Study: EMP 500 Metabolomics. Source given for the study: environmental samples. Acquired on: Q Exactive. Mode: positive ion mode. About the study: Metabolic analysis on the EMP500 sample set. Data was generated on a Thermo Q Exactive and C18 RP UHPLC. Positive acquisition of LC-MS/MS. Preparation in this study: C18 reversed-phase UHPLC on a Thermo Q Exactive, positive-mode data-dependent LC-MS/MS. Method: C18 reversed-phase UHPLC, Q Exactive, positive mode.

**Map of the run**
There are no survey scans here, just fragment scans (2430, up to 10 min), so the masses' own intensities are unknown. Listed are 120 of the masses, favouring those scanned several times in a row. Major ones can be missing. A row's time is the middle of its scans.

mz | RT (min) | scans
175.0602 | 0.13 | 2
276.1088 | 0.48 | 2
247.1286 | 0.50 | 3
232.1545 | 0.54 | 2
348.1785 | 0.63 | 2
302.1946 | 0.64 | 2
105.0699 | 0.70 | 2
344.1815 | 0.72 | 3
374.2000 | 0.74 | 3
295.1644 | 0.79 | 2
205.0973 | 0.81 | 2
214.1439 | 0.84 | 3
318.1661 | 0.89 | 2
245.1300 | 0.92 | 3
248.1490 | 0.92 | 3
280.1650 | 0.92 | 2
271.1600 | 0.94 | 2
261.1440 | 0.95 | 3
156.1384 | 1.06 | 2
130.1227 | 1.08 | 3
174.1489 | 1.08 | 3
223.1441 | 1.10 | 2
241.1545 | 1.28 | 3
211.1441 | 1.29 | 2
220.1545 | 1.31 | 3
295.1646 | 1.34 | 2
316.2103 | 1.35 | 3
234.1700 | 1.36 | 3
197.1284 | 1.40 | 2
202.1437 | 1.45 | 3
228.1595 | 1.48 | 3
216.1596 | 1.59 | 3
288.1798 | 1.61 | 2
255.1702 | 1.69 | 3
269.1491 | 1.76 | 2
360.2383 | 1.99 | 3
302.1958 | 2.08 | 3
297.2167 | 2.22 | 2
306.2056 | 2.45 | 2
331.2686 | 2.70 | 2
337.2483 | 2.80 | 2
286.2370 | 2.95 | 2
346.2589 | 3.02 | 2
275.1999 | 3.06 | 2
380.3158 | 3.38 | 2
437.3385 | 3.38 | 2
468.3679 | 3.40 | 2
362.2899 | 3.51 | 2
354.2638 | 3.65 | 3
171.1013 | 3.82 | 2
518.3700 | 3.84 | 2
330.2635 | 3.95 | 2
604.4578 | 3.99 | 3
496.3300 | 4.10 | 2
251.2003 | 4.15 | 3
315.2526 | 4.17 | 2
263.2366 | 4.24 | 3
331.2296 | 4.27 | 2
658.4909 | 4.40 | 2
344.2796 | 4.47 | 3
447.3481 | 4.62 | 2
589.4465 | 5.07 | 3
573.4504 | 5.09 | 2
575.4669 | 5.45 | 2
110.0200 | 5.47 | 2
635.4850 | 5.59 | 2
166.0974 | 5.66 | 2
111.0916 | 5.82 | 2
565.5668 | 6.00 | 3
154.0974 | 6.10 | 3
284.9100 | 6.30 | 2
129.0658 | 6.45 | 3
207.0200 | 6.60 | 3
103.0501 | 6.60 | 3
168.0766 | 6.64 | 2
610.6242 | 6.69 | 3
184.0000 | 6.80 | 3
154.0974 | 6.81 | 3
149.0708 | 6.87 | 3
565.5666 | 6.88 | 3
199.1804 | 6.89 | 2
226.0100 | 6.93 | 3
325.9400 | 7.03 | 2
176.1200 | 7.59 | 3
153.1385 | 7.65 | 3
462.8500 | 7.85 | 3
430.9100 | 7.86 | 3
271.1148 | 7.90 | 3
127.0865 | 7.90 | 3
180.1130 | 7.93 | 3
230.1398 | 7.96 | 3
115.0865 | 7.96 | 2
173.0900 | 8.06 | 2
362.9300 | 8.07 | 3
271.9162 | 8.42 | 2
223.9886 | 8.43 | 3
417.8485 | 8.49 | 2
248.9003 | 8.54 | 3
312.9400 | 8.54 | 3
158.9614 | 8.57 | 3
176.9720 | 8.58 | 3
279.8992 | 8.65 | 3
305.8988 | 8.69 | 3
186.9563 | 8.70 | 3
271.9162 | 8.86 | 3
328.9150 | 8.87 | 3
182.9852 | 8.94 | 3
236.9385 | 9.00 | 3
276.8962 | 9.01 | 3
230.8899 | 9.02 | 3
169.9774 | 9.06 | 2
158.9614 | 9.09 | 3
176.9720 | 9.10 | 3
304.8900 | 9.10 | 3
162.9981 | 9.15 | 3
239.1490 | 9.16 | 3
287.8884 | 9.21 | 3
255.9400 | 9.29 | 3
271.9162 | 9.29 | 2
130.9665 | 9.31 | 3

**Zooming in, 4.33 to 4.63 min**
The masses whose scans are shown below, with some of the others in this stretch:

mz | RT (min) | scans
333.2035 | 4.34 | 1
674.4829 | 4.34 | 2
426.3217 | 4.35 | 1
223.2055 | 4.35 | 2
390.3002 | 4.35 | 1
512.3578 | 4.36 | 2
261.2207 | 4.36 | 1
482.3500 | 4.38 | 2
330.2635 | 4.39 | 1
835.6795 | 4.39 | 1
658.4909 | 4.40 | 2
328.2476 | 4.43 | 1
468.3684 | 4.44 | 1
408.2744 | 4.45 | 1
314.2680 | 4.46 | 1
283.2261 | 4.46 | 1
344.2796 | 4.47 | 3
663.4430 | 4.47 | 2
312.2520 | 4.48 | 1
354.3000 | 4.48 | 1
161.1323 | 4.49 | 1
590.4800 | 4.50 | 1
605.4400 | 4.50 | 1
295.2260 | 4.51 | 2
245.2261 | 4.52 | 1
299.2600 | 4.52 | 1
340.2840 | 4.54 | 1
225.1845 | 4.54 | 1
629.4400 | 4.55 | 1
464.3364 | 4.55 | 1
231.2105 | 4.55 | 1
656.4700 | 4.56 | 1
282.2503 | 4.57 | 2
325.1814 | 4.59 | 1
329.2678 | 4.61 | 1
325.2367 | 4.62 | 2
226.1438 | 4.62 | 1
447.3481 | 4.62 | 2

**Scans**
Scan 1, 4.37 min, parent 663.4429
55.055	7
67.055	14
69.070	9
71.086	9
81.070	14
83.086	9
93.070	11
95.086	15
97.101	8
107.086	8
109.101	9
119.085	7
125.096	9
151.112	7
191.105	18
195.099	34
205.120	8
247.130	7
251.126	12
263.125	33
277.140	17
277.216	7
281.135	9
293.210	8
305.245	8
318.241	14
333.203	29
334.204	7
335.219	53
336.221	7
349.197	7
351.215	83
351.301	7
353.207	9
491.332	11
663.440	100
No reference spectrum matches. Tentative formulas, best first: C36H64NaO9+ 0.23. Small ions: 151.112 C10H15O+, 119.085 C9H11+, 109.101 C8H13+, 107.086 C8H11+, 97.101 C7H13+, 95.086 C7H11+, 93.070 C7H9+, 83.086 C6H11+, 81.070 C6H9+, 71.086 C5H11+, 69.070 C5H9+, 67.055 C5H7+, 55.055 C4H7+.

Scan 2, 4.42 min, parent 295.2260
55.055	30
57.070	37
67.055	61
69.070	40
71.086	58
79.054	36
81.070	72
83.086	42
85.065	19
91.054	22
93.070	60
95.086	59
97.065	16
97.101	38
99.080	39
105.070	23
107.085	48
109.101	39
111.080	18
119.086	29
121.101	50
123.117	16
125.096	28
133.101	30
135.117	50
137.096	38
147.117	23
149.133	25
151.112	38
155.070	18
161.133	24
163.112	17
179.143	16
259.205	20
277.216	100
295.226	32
Ion formula C18H31O3+; adduct and structure open.
Assigned peaks: m/z 55.055 C4H7+; m/z 57.070 C4H9+; m/z 67.055 C5H7+; m/z 69.070 C5H9+; m/z 71.086 C5H11+; m/z 79.054 C6H7+; m/z 81.070 C6H9+; m/z 83.086 C6H11+; m/z 85.065 C5H9O+; m/z 91.054 C7H7+; m/z 93.070 C7H9+; m/z 95.086 C7H11+; m/z 97.065 C6H9O+ (C12H22O2 lost); m/z 97.101 C7H13+ (C11H18O3 lost); m/z 99.080 C6H11O+ (C12H20O2 lost); m/z 105.070 C8H9+ (C10H22O3 lost); m/z 107.085 C8H11+ (C10H20O3 lost); m/z 109.101 C8H13+ (C10H18O3 lost); m/z 111.080 C7H11O+ (C11H20O2 lost); m/z 119.086 C9H11+ (C9H20O3 lost); m/z 123.117 C9H15+ (C9H16O3 lost); m/z 125.096 C8H13O+ (C10H18O2 lost); m/z 133.101 C10H13+ (C8H18O3 lost); m/z 135.117 C10H15+ (C8H16O3 lost); m/z 137.096 C9H13O+ (C9H18O2 lost); m/z 147.117 C11H15+ (C7H16O3 lost); m/z 149.133 C11H17+ (C7H14O3 lost); m/z 151.112 C10H15O+ (C8H16O2 lost); m/z 155.070 C8H11O3+ (C10H20 lost); m/z 161.133 C12H17+ (C6H14O3 lost); m/z 163.112 C11H15O+ (C7H16O2 lost); m/z 179.143 C12H19O+ (C6H12O2 lost); m/z 259.205 C18H27O+ (2 H2O lost); m/z 277.216 C18H29O2+ (H2O lost); m/z 295.226 C18H31O3+ (precursor)

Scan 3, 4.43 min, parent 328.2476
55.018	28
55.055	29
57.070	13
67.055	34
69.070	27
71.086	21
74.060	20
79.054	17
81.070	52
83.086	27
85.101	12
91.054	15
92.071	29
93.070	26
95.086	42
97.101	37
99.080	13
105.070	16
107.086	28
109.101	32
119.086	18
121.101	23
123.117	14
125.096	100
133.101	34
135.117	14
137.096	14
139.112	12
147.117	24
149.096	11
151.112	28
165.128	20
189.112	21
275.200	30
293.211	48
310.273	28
Ion formula C18H34NO4+; adduct and structure open.
Assigned peaks: m/z 55.018 C3H3O+; m/z 55.055 C4H7+; m/z 57.070 C4H9+; m/z 67.055 C5H7+; m/z 69.070 C5H9+; m/z 71.086 C5H11+; m/z 79.054 C6H7+; m/z 81.070 C6H9+; m/z 83.086 C6H11+; m/z 85.101 C6H13+; m/z 91.054 C7H7+; m/z 93.070 C7H9+; m/z 95.086 C7H11+; m/z 97.101 C7H13+; m/z 99.080 C6H11O+; m/z 105.070 C8H9+; m/z 107.086 C8H11+; m/z 109.101 C8H13+; m/z 119.086 C9H11+; m/z 123.117 C9H15+; m/z 125.096 C8H13O+; m/z 133.101 C10H13+; m/z 135.117 C10H15+ (C8H19NO4 lost); m/z 137.096 C9H13O+ (C9H21NO3 lost); m/z 139.112 C9H15O+ (C9H19NO3 lost); m/z 147.117 C11H15+; m/z 149.096 C10H13O+; m/z 151.112 C10H15O+ (C8H19NO3 lost); m/z 165.128 C11H17O+ (C7H17NO3 lost); m/z 189.112 C9H17O4+ (C9H17N lost); m/z 275.200 C18H27O2+ (2 H2O + NH3 lost); m/z 293.211 C18H29O3+ (H2O + NH3 lost)

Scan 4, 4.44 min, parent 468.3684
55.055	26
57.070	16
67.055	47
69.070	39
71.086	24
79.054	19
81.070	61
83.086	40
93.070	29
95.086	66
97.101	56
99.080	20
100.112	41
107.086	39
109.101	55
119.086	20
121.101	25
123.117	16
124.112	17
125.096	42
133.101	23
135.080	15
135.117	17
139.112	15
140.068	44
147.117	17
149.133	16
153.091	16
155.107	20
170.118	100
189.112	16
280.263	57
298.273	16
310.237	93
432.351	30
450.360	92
Ion formula C27H50NO5+; adduct and structure open.
Assigned peaks: m/z 55.055 C4H7+; m/z 57.070 C4H9+; m/z 67.055 C5H7+; m/z 69.070 C5H9+; m/z 71.086 C5H11+; m/z 79.054 C6H7+; m/z 81.070 C6H9+; m/z 83.086 C6H11+; m/z 93.070 C7H9+; m/z 95.086 C7H11+; m/z 97.101 C7H13+; m/z 99.080 C6H11O+; m/z 100.112 C6H14N+; m/z 107.086 C8H11+; m/z 109.101 C8H13+; m/z 119.086 C9H11+; m/z 123.117 C9H15+; m/z 124.112 C8H14N+; m/z 125.096 C8H13O+; m/z 133.101 C10H13+; m/z 135.080 C9H11O+; m/z 135.117 C10H15+; m/z 139.112 C9H15O+; m/z 147.117 C11H15+; m/z 149.133 C11H17+; m/z 153.091 C9H13O2+; m/z 155.107 C9H15O2+; m/z 170.118 C9H16NO2+; m/z 189.112 C9H17O4+; m/z 280.263 C18H34NO+ (C9H16O4 lost); m/z 298.273 C18H36NO2+ (C9H14O3 lost); m/z 310.237 C18H32NO3+ (C9H18O2 lost); m/z 450.360 C27H48NO4+ (H2O lost)

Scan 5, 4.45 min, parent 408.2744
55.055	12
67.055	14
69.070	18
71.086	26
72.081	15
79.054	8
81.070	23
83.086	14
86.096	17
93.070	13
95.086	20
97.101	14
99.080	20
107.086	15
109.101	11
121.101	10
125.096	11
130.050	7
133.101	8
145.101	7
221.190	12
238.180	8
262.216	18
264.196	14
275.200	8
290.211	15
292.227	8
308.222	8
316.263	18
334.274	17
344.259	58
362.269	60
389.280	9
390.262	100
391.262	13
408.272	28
C23H38NO5+; most likely C23H37NO5 as [M+H]+. No structure assigned.
Assigned peaks: m/z 55.055 C4H7+; m/z 67.055 C5H7+; m/z 69.070 C5H9+; m/z 71.086 C5H11+; m/z 72.081 C4H10N+; m/z 79.054 C6H7+; m/z 81.070 C6H9+; m/z 83.086 C6H11+; m/z 86.096 C5H12N+; m/z 93.070 C7H9+; m/z 95.086 C7H11+; m/z 97.101 C7H13+; m/z 99.080 C6H11O+; m/z 107.086 C8H11+; m/z 109.101 C8H13+; m/z 125.096 C8H13O+; m/z 130.050 C5H8NO3+; m/z 133.101 C10H13+; m/z 145.101 C11H13+; m/z 221.190 C15H25O+ (C8H13NO4 lost); m/z 238.180 C14H24NO2+ (C9H14O3 lost); m/z 262.216 C17H28NO+ (C6H10O4 lost); m/z 264.196 C16H26NO2+ (C7H12O3 lost); m/z 275.200 C18H27O2+ (C5H11NO3 lost); m/z 290.211 C18H28NO2+ (C5H10O3 lost); m/z 292.227 C18H30NO2+ (C5H8O3 lost); m/z 308.222 C18H30NO3+ (C5H8O2 lost); m/z 316.263 C21H34NO+ (C2H4O4 lost); m/z 334.274 C21H36NO2+ (C2H2O3 lost); m/z 344.259 C22H34NO2+ (CH2O2 + H2O lost); m/z 362.269 C22H36NO3+ (CH2O2 lost); m/z 390.262 C23H36NO4+ (H2O lost); m/z 408.272 C23H38NO5+ (precursor)

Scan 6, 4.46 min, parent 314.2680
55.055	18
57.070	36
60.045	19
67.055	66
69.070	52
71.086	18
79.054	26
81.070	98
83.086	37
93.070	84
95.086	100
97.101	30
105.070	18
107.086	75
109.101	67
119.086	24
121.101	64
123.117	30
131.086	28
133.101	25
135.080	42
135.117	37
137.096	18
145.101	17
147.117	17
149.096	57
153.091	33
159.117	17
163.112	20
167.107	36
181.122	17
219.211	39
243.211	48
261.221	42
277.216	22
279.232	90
Ion formula C18H36NO3+; adduct and structure open.
Assigned peaks: m/z 55.055 C4H7+; m/z 57.070 C4H9+; m/z 67.055 C5H7+; m/z 69.070 C5H9+; m/z 71.086 C5H11+; m/z 79.054 C6H7+; m/z 81.070 C6H9+; m/z 83.086 C6H11+; m/z 93.070 C7H9+; m/z 95.086 C7H11+; m/z 97.101 C7H13+; m/z 105.070 C8H9+; m/z 107.086 C8H11+; m/z 109.101 C8H13+; m/z 119.086 C9H11+; m/z 123.117 C9H15+ (C9H21NO3 lost); m/z 131.086 C10H11+; m/z 133.101 C10H13+; m/z 135.080 C9H11O+; m/z 135.117 C10H15+; m/z 137.096 C9H13O+; m/z 145.101 C11H13+; m/z 147.117 C11H15+; m/z 149.096 C10H13O+; m/z 153.091 C9H13O2+; m/z 159.117 C12H15+; m/z 163.112 C11H15O+; m/z 167.107 C10H15O2+; m/z 219.211 C16H27+; m/z 243.211 C18H27+; m/z 261.221 C18H29O+ (2 H2O + NH3 lost); m/z 279.232 C18H31O2+ (H2O + NH3 lost)

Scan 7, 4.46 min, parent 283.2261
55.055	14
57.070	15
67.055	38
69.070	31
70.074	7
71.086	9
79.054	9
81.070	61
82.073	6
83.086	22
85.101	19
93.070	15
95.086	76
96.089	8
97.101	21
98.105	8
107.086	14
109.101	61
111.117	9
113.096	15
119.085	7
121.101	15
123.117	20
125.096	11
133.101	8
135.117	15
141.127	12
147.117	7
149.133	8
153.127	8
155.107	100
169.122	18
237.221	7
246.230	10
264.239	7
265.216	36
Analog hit: FA 16:1 | [M+H-H2O]+ | delta +46.0055 | +CH2O2. (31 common, 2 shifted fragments) Ion formula C17H31O3+. The link is tentative.
Assigned peaks: m/z 55.055 C4H7+; m/z 57.070 C4H9+; m/z 67.055 C5H7+; m/z 69.070 C5H9+; m/z 71.086 C5H11+; m/z 79.054 C6H7+; m/z 81.070 C6H9+; m/z 83.086 C6H11+; m/z 85.101 C6H13+ (C11H18O3 lost); m/z 93.070 C7H9+ (C10H22O3 lost); m/z 95.086 C7H11+ (C10H20O3 lost); m/z 97.101 C7H13+ (C10H18O3 lost); m/z 107.086 C8H11+ (C9H20O3 lost); m/z 109.101 C8H13+ (C9H18O3 lost); m/z 111.117 C8H15+ (C9H16O3 lost); m/z 113.096 C7H13O+ (C10H18O2 lost); m/z 123.117 C9H15+ (C8H16O3 lost); m/z 125.096 C8H13O+ (C9H18O2 lost); m/z 135.117 C10H15+ (C7H16O3 lost); m/z 149.133 C11H17+ (C6H14O3 lost); m/z 153.127 C10H17O+ (C7H14O2 lost); m/z 155.107 C9H15O2+ (C8H16O lost); m/z 169.122 C10H17O2+ (C7H14O lost); m/z 237.221 C16H29O+ (CH2O2 lost); m/z 265.216 C17H29O2+ (H2O lost)

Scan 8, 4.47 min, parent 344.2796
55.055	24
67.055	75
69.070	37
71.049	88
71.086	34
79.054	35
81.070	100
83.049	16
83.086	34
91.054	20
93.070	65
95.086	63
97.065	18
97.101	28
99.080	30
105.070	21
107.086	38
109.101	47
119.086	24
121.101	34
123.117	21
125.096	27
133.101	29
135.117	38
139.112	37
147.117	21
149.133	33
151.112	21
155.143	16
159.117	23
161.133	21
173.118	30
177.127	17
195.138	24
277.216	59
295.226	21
Ion formula C19H38NO4+; adduct and structure open. Class: Fatty Acyls.
Assigned peaks: m/z 55.055 C4H7+; m/z 67.055 C5H7+; m/z 69.070 C5H9+; m/z 71.049 C4H7O+; m/z 71.086 C5H11+; m/z 79.054 C6H7+; m/z 81.070 C6H9+; m/z 83.049 C5H7O+; m/z 83.086 C6H11+; m/z 91.054 C7H7+; m/z 93.070 C7H9+; m/z 95.086 C7H11+; m/z 97.065 C6H9O+; m/z 97.101 C7H13+; m/z 99.080 C6H11O+; m/z 105.070 C8H9+; m/z 107.086 C8H11+; m/z 109.101 C8H13+; m/z 119.086 C9H11+; m/z 123.117 C9H15+; m/z 125.096 C8H13O+; m/z 133.101 C10H13+; m/z 135.117 C10H15+; m/z 139.112 C9H15O+; m/z 147.117 C11H15+; m/z 149.133 C11H17+; m/z 151.112 C10H15O+; m/z 155.143 C10H19O+ (C9H19NO3 lost); m/z 159.117 C12H15+; m/z 161.133 C12H17+; m/z 173.118 C9H17O3+ (C10H21NO lost); m/z 177.127 C12H17O+; m/z 277.216 C18H29O2+; m/z 295.226 C18H31O3+

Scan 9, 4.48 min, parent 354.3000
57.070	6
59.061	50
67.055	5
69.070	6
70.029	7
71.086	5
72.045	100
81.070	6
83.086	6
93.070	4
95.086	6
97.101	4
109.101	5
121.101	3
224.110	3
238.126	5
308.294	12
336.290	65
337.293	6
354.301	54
C21H40NO3+; most likely C21H39NO3 as [M+H]+. No structure assigned.
Assigned peaks: m/z 57.070 C4H9+; m/z 67.055 C5H7+; m/z 69.070 C5H9+; m/z 70.029 C3H4NO+; m/z 71.086 C5H11+; m/z 72.045 C3H6NO+; m/z 81.070 C6H9+; m/z 83.086 C6H11+; m/z 95.086 C7H11+; m/z 97.101 C7H13+; m/z 109.101 C8H13+; m/z 308.294 C20H38NO+ (CH2O2 lost); m/z 336.290 C21H38NO2+ (H2O lost); m/z 354.301 C21H40NO3+ (precursor)

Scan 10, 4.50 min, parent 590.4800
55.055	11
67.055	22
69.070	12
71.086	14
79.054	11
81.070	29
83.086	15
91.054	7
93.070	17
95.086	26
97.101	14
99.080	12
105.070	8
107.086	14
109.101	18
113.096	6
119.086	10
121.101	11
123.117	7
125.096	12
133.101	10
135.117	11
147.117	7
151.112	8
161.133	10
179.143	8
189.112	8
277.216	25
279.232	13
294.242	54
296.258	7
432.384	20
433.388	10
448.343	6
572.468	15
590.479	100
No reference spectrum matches. Tentative formulas, best first: C36H64NO5+ 0.66; C33H68NO5S+ 0.30. If right, neutral C36H63NO5, [M+H]+. If C36H64NO5+: assigned product ions: 572.468 C36H62NO4+, 448.343 C27H46NO4+, 433.388 C25H53O5+, 432.384 C28H50NO2+, 296.258 C18H34NO2+, 294.242 C18H32NO2+, 279.232 C18H31O2+, 277.216 C18H29O2+, 189.112 C9H17O4+, 179.143 C12H19O+, 161.133 C12H17+, 151.112 C10H15O+, 147.117 C11H15+, 135.117 C10H15+, 133.101 C10H13+, 125.096 C8H13O+, 123.117 C9H15+, 119.086 C9H11+, 113.096 C7H13O+, 109.101 C8H13+, 107.086 C8H11+, 105.070 C8H9+, 99.080 C6H11O+, 97.101 C7H13+, 95.086 C7H11+, 93.070 C7H9+, 91.054 C7H7+, 83.086 C6H11+, 81.070 C6H9+, 79.054 C6H7+, 71.086 C5H11+, 69.070 C5H9+, 67.055 C5H7+, 55.055 C4H7+. Losses from the precursor: H2O to 572.468.

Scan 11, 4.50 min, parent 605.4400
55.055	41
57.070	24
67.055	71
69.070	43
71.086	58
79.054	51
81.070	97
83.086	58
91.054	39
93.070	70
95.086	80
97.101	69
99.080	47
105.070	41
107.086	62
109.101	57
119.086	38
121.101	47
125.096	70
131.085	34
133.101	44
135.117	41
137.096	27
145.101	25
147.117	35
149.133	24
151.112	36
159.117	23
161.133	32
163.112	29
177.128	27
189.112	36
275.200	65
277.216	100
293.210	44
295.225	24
Ion formula C36H61O7+; adduct and structure open.
Assigned peaks: m/z 55.055 C4H7+; m/z 57.070 C4H9+; m/z 67.055 C5H7+; m/z 69.070 C5H9+; m/z 71.086 C5H11+; m/z 79.054 C6H7+; m/z 81.070 C6H9+; m/z 83.086 C6H11+; m/z 91.054 C7H7+; m/z 93.070 C7H9+; m/z 95.086 C7H11+; m/z 97.101 C7H13+; m/z 99.080 C6H11O+; m/z 105.070 C8H9+; m/z 107.086 C8H11+; m/z 109.101 C8H13+; m/z 119.086 C9H11+; m/z 125.096 C8H13O+; m/z 131.085 C10H11+; m/z 133.101 C10H13+; m/z 135.117 C10H15+; m/z 137.096 C9H13O+; m/z 145.101 C11H13+; m/z 147.117 C11H15+; m/z 149.133 C11H17+; m/z 151.112 C10H15O+; m/z 159.117 C12H15+; m/z 161.133 C12H17+; m/z 163.112 C11H15O+; m/z 177.128 C12H17O+; m/z 189.112 C9H17O4+; m/z 275.200 C18H27O2+; m/z 277.216 C18H29O2+; m/z 293.210 C18H29O3+

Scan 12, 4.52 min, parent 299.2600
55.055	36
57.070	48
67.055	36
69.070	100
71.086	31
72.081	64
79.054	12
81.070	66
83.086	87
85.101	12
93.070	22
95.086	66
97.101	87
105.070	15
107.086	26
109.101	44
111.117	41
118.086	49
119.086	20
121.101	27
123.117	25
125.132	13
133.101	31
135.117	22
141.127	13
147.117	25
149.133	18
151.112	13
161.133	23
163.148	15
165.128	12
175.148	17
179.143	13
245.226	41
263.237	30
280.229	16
C18H35O3+; most likely C18H34O3 as [M+H]+. No structure assigned.
Assigned peaks: m/z 55.055 C4H7+; m/z 57.070 C4H9+; m/z 67.055 C5H7+; m/z 69.070 C5H9+; m/z 71.086 C5H11+; m/z 79.054 C6H7+; m/z 81.070 C6H9+; m/z 83.086 C6H11+; m/z 85.101 C6H13+; m/z 93.070 C7H9+; m/z 95.086 C7H11+; m/z 97.101 C7H13+; m/z 105.070 C8H9+; m/z 107.086 C8H11+; m/z 109.101 C8H13+ (C10H22O3 lost); m/z 111.117 C8H15+ (C10H20O3 lost); m/z 119.086 C9H11+; m/z 123.117 C9H15+ (C9H20O3 lost); m/z 125.132 C9H17+ (C9H18O3 lost); m/z 133.101 C10H13+; m/z 135.117 C10H15+; m/z 141.127 C9H17O+ (C9H18O2 lost); m/z 147.117 C11H15+; m/z 149.133 C11H17+; m/z 151.112 C10H15O+; m/z 161.133 C12H17+; m/z 163.148 C12H19+; m/z 245.226 C18H29+ (3 H2O lost); m/z 263.237 C18H31O+ (2 H2O lost)
Chance of each structure for C18H34O3 [M+H]+: 0.30 FA 18:1+1O, CCCCCCCCC1OC1CCCCCCCC(=O)O; 0.05 10-Oxooctadecanoic acid, CCCCCCCCC(=O)CCCCCCCCC(=O)O; 0.04 12-Oxooctadecanoic acid, CCCCCCC(=O)CCCCCCCCCCC(=O)O; 0.61 other

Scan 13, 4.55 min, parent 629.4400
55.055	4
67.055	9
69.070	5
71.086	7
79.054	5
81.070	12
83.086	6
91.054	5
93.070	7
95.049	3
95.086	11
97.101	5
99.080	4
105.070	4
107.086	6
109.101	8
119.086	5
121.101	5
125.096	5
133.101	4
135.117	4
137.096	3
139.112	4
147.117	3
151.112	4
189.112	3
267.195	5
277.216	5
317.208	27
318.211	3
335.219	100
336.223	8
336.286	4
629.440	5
C36H62NaO7+; most likely C36H62O7 as [M+Na]+. No structure assigned.
Assigned peaks: m/z 55.055 C4H7+; m/z 67.055 C5H7+; m/z 69.070 C5H9+; m/z 71.086 C5H11+; m/z 79.054 C6H7+; m/z 81.070 C6H9+; m/z 83.086 C6H11+; m/z 91.054 C7H7+; m/z 93.070 C7H9+; m/z 95.086 C7H11+; m/z 97.101 C7H13+; m/z 107.086 C8H11+; m/z 109.101 C8H13+; m/z 119.086 C9H11+; m/z 125.096 C8H13O+; m/z 133.101 C10H13+; m/z 151.112 C10H15O+; m/z 267.195 C16H27O3+; m/z 277.216 C18H29O2+; m/z 317.208 C18H30NaO3+; m/z 335.219 C18H32NaO4+; m/z 629.440 C36H62NaO7+ (precursor)

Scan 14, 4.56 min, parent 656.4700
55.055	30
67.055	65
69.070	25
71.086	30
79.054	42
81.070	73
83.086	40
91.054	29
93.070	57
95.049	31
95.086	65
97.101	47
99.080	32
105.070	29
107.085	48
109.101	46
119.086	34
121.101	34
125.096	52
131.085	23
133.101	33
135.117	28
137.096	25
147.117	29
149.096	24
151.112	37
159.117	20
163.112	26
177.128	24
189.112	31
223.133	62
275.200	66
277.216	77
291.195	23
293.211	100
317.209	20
Tentative composition C36H66NO9+.
Assigned peaks: m/z 55.055 C4H7+; m/z 67.055 C5H7+; m/z 69.070 C5H9+; m/z 71.086 C5H11+; m/z 79.054 C6H7+; m/z 81.070 C6H9+; m/z 83.086 C6H11+; m/z 91.054 C7H7+; m/z 93.070 C7H9+; m/z 95.049 C6H7O+; m/z 95.086 C7H11+; m/z 97.101 C7H13+; m/z 99.080 C6H11O+; m/z 105.070 C8H9+; m/z 107.085 C8H11+; m/z 109.101 C8H13+; m/z 119.086 C9H11+; m/z 125.096 C8H13O+; m/z 131.085 C10H11+; m/z 133.101 C10H13+; m/z 135.117 C10H15+; m/z 137.096 C9H13O+; m/z 147.117 C11H15+; m/z 149.096 C10H13O+; m/z 151.112 C10H15O+; m/z 159.117 C12H15+; m/z 163.112 C11H15O+; m/z 177.128 C12H17O+; m/z 189.112 C9H17O4+; m/z 223.133 C13H19O3+; m/z 275.200 C18H27O2+; m/z 277.216 C18H29O2+; m/z 291.195 C18H27O3+; m/z 293.211 C18H29O3+

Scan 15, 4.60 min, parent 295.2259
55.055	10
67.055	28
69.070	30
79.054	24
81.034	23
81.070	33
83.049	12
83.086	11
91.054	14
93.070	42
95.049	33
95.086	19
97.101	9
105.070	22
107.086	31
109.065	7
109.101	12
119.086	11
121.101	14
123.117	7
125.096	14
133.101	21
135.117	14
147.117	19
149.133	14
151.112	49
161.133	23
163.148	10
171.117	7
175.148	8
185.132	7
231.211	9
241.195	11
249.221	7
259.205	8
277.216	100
Ion formula C18H31O3+; adduct and structure open. Class: Fatty Acyls.
Assigned peaks: m/z 55.055 C4H7+; m/z 67.055 C5H7+; m/z 69.070 C5H9+; m/z 79.054 C6H7+; m/z 81.034 C5H5O+; m/z 81.070 C6H9+; m/z 83.049 C5H7O+; m/z 83.086 C6H11+; m/z 91.054 C7H7+; m/z 93.070 C7H9+; m/z 95.049 C6H7O+; m/z 95.086 C7H11+; m/z 97.101 C7H13+ (C11H18O3 lost); m/z 105.070 C8H9+ (C10H22O3 lost); m/z 107.086 C8H11+ (C10H20O3 lost); m/z 109.065 C7H9O+ (C11H22O2 lost); m/z 109.101 C8H13+ (C10H18O3 lost); m/z 119.086 C9H11+ (C9H20O3 lost); m/z 123.117 C9H15+ (C9H16O3 lost); m/z 125.096 C8H13O+ (C10H18O2 lost); m/z 133.101 C10H13+ (C8H18O3 lost); m/z 135.117 C10H15+ (C8H16O3 lost); m/z 147.117 C11H15+ (C7H16O3 lost); m/z 149.133 C11H17+ (C7H14O3 lost); m/z 151.112 C10H15O+ (C8H16O2 lost); m/z 161.133 C12H17+ (C6H14O3 lost); m/z 163.148 C12H19+ (C6H12O3 lost); m/z 175.148 C13H19+ (C5H12O3 lost); m/z 231.211 C17H27+ (CH2O2 + H2O lost); m/z 241.195 C18H25+ (3 H2O lost); m/z 249.221 C17H29O+ (CH2O2 lost); m/z 259.205 C18H27O+ (2 H2O lost); m/z 277.216 C18H29O2+ (H2O lost)

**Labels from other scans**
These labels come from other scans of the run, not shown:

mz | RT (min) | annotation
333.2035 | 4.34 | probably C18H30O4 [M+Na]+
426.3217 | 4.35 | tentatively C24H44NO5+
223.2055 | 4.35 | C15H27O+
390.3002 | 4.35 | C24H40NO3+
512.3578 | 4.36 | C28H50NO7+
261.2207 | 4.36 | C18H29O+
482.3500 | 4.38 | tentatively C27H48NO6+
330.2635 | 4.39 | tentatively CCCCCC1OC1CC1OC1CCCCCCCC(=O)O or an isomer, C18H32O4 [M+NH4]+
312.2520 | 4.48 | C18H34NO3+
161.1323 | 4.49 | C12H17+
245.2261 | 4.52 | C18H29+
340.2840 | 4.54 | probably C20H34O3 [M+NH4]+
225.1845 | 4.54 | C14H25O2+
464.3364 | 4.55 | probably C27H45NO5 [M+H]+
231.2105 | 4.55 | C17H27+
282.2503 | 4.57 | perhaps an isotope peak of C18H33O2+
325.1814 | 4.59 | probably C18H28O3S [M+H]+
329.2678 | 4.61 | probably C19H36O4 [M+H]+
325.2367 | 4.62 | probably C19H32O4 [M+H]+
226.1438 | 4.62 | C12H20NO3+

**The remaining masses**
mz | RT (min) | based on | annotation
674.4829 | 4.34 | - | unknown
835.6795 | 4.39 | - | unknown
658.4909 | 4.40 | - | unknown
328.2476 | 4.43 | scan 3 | C18H34NO4+
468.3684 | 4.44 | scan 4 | C27H50NO5+
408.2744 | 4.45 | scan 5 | probably C23H37NO5 [M+H]+
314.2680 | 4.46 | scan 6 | C18H36NO3+
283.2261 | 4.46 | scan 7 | C17H31O3+
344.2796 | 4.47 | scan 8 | C19H38NO4+
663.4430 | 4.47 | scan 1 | unknown
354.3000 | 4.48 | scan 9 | probably C21H39NO3 [M+H]+
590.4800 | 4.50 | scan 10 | unknown
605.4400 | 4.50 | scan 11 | C36H61O7+
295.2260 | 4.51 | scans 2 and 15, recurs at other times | C18H31O3+ (perhaps background, or a peak's tail)
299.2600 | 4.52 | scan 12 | probably C18H34O3 [M+H]+
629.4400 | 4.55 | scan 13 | probably C36H62O7 [M+Na]+
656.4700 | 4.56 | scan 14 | tentatively C36H66NO9+
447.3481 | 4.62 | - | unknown